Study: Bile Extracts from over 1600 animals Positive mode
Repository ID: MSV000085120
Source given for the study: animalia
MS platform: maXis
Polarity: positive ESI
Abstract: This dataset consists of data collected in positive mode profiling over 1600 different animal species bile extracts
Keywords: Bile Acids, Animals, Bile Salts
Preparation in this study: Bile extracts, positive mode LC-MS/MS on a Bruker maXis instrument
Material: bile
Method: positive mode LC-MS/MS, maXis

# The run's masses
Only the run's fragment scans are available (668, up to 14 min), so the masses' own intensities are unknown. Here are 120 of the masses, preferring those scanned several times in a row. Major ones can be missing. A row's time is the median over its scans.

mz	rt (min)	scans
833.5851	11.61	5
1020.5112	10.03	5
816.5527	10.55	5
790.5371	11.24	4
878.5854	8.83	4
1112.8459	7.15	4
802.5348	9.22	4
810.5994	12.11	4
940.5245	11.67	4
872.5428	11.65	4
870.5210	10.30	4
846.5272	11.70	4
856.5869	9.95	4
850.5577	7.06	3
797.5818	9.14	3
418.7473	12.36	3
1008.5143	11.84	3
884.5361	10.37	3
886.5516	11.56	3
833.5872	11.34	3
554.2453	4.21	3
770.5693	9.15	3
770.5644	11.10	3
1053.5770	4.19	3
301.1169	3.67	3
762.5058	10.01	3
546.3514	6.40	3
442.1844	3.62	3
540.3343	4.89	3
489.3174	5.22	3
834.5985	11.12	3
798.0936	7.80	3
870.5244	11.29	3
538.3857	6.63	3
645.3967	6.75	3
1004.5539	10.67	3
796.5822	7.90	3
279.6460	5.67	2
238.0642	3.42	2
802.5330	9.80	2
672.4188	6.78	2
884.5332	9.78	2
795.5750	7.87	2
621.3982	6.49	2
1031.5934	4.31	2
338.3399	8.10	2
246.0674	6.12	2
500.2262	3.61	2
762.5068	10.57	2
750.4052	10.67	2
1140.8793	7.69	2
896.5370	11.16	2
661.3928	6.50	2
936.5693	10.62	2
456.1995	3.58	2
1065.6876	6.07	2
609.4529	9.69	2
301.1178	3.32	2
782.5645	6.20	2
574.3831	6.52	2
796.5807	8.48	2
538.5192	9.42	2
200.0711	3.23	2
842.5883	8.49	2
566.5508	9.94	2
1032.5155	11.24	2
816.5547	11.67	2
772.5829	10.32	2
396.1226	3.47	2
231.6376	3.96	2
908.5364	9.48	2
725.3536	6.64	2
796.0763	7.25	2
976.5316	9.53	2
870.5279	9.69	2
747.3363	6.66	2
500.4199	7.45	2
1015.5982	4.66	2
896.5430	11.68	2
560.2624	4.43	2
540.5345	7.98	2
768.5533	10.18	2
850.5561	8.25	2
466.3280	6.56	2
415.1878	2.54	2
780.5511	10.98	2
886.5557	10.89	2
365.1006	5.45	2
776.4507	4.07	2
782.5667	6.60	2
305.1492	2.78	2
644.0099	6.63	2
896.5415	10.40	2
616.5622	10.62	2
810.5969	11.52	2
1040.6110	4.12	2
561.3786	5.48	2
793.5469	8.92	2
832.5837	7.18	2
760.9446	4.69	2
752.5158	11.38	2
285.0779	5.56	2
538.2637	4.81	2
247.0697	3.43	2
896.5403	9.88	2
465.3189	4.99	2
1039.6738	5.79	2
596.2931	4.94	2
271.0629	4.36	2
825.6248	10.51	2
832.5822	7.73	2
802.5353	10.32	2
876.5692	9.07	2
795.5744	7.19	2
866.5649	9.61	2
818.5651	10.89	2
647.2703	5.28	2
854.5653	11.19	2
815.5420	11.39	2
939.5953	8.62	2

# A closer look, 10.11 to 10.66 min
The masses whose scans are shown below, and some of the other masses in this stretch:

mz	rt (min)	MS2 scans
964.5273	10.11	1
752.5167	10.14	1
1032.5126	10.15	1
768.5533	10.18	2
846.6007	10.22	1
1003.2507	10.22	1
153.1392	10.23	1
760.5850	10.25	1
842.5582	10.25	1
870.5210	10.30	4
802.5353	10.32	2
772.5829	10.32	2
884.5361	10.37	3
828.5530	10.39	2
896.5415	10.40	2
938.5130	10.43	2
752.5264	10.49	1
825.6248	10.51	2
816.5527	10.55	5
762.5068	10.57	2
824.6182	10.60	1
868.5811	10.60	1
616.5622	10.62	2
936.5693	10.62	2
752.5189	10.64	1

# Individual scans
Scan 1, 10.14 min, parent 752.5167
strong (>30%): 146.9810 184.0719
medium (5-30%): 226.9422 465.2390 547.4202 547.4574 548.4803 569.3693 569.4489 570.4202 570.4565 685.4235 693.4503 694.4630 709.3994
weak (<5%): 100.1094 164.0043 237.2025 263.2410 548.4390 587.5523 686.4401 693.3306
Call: Ion formula C40H76NNaO8P+; adduct and structure open. Confidence 0.98. Class: Glycerophospholipids.
Peak assignments: 465.2390 C23H39NaO6P+; 570.4202 C30H62NNaO5P+; 570.4565 C31H66NNaO4P+

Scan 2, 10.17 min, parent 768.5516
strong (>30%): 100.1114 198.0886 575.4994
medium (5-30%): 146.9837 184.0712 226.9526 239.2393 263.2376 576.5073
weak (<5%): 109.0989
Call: Best ion formula, uncertain: C43H79NO8P+.
Peak assignments: 100.1114 C6H14N+; 198.0886 C6H17NO4P+; 263.2376 C18H31O+; 575.4994 C37H67O4+; 576.5073 C33H71NO4P+

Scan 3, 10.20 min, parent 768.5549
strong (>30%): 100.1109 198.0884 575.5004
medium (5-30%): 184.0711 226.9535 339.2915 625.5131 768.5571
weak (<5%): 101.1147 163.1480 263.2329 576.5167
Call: Best ion formula, uncertain: C43H79NO8P+.
Peak assignments: 100.1109 C6H14N+; 163.1480 C12H19+; 198.0884 C6H17NO4P+; 575.5004 C37H67O4+; 768.5571 C43H79NO8P+ precursor

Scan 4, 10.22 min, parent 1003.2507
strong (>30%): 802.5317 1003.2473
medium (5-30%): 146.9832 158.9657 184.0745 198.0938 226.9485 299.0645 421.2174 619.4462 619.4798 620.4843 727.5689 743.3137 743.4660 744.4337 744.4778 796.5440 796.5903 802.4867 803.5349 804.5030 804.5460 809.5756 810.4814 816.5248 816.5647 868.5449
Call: Likely siloxane background ion. This scan alone may not settle the call. Confidence 0.93.

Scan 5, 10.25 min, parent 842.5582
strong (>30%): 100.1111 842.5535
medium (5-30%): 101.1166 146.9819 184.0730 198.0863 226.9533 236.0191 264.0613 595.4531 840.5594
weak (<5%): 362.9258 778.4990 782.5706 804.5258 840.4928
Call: Best ion formula, uncertain: C45H81NO11P+. This ion alone may not settle the call. Confidence 0.50.
Peak assignments: 100.1111 C6H14N+; 236.0191 C10H6NO6+; 264.0613 C9H15NO6P+; 595.4531 C35H63O7+; 778.4990 C43H73NO9P+; 842.5535 C45H81NO11P+ precursor

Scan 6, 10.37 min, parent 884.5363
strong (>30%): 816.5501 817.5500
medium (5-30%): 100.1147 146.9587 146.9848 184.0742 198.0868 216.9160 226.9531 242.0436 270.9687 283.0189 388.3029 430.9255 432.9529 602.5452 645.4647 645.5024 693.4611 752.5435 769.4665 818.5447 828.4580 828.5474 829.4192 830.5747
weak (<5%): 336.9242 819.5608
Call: Best ion formula, uncertain: C48H80NNaO10P+. This ion alone may not settle the call. Confidence 0.57.
Peak assignments: 388.3029 C21H42NO5+

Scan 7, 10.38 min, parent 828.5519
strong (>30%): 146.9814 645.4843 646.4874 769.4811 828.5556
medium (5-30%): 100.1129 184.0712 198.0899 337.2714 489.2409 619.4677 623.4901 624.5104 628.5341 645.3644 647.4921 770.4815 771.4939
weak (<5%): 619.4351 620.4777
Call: C46H80NNaO8P+; most likely C46H80NO8P as [M+Na]+. No structure assigned. Confidence 0.87. Class: Glycerophospholipids.
Peak assignments: 100.1129 C6H14N+; 769.4811 C43H71NaO8P+ (C3H9N lost); 770.4815 C43H72NaO8P+•; 771.4939 C43H73NaO8P+ (C3H7N lost); 828.5556 C46H80NNaO8P+ precursor

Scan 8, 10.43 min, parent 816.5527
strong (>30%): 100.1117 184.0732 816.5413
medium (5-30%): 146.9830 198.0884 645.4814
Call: Best ion formula, uncertain: C47H79NO8P+. This scan alone may not settle the call. Confidence 0.70.
Peak assignments: 100.1117 C6H14N+; 198.0884 C6H17NO4P+

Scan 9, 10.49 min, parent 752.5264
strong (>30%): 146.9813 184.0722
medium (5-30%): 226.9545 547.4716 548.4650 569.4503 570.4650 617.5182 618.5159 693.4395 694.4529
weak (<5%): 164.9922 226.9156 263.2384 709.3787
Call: Best ion formula, uncertain: C42H75NO8P+. Confidence 0.50.
Peak assignments: 547.4716 C35H63O4+; 548.4650 C34H62NO4+

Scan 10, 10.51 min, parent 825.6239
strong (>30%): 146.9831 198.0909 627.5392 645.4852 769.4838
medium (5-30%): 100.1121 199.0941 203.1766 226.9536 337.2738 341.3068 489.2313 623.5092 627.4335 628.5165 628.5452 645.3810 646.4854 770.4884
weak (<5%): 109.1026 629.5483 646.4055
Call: Best ion formula, uncertain: C47H87NO8P+. The selected precursor is its M+1 isotope peak. Confidence 0.52.

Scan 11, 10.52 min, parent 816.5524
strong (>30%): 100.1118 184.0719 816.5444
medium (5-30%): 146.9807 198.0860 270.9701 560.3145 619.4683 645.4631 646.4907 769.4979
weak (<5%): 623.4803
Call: Best ion formula, uncertain: C47H79NO8P+. This scan alone may not settle the call. Confidence 0.66.
Peak assignments: 100.1118 C6H14N+; 560.3145 C31H47NO6P+; 645.4631 C39H66O5P+; 816.5444 C47H79NO8P+ precursor

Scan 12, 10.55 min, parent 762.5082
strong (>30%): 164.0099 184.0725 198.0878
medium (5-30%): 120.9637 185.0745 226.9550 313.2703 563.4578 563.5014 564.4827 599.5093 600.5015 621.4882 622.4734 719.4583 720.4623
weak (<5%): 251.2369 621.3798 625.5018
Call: Best ion formula, uncertain: C43H73NO8P+. Confidence 0.59.
Peak assignments: 164.0099 C4H7NO4P+; 198.0878 C6H17NO4P+; 251.2369 C17H31O+; 563.5014 C36H67O4+; 621.4882 C41H65O4+; 719.4583 C41H68O8P+ (C2H5N lost); 720.4623 C40H67NO8P+ (C3H6 lost)

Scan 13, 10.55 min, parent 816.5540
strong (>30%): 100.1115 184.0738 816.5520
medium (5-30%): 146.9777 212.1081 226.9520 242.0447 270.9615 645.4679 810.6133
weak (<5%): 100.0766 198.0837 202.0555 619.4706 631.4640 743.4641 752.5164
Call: Best ion formula, uncertain: C47H79NO8P+. This scan alone may not settle the call. Confidence 0.56.
Peak assignments: 100.0766 C5H10NO+; 100.1115 C6H14N+; 212.1081 C14H14NO+; 242.0447 C13H8NO4+; 631.4640 C35H68O7P+; 743.4641 C43H68O8P+ (C4H11N lost); 752.5164 C42H75NO8P+ (C5H4 lost); 816.5520 C47H79NO8P+ precursor

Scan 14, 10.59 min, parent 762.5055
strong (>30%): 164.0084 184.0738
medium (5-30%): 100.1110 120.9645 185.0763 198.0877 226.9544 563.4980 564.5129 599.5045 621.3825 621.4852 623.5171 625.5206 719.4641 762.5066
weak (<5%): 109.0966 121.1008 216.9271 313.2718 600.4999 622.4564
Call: Best ion formula, uncertain: C43H73NO8P+. Confidence 0.59.
Peak assignments: 100.1110 C6H14N+; 121.1008 C9H13+; 198.0877 C6H17NO4P+; 313.2718 C19H37O3+; 600.4999 C38H66NO4+; 621.4852 C41H65O4+; 622.4564 C36H65NO5P+; 625.5206 C41H69O4+; 719.4641 C41H68O8P+ (C2H5N lost); 762.5066 C43H73NO8P+ precursor

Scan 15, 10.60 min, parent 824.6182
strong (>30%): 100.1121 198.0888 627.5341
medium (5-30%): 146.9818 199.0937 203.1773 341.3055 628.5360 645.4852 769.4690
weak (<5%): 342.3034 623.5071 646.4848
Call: Best ion formula, uncertain: C47H87NO8P+.
Peak assignments: 100.1121 C6H14N+; 198.0888 C6H17NO4P+; 341.3055 C21H41O3+; 627.5341 C41H71O4+; 645.4852 C36H70O7P+

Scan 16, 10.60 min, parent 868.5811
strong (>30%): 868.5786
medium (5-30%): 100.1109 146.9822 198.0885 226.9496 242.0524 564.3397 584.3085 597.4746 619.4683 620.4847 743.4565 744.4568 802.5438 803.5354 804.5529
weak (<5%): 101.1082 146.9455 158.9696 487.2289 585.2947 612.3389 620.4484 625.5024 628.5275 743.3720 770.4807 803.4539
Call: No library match. No formula scored well. Fragments with one fitting formula: 101.1082 C5H13N2+, 100.1109 C6H14N+.

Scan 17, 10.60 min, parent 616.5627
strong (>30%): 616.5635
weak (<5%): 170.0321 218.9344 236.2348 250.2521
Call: Best ion formula, uncertain: C40H74NO3+. This scan alone may not settle the call.

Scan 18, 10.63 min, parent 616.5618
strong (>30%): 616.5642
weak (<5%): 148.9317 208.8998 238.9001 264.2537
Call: Best ion formula, uncertain: C40H74NO3+. This scan alone may not settle the call.

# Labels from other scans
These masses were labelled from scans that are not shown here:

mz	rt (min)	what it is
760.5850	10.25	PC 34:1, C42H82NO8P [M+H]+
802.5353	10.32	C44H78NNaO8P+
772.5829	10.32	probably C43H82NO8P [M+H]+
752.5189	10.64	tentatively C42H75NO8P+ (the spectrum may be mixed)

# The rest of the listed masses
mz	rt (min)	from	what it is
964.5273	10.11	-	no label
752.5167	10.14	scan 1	C40H76NNaO8P+
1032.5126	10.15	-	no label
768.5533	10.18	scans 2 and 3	tentatively C43H79NO8P+
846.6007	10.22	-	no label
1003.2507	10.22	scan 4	probably a siloxane background ion
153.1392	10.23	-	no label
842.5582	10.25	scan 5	tentatively C45H81NO11P+
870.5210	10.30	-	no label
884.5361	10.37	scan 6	tentatively C48H80NNaO10P+
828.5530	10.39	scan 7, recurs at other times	probably C46H80NO8P [M+Na]+ (perhaps background, or a peak's tail)
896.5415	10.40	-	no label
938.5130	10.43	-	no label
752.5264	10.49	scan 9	tentatively C42H75NO8P+
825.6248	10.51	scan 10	perhaps an isotope peak of C47H87NO8P+
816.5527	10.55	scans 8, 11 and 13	tentatively C47H79NO8P+
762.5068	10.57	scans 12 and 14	tentatively C43H73NO8P+
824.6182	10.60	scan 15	tentatively C47H87NO8P+
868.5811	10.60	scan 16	no label
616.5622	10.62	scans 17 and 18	tentatively C40H74NO3+
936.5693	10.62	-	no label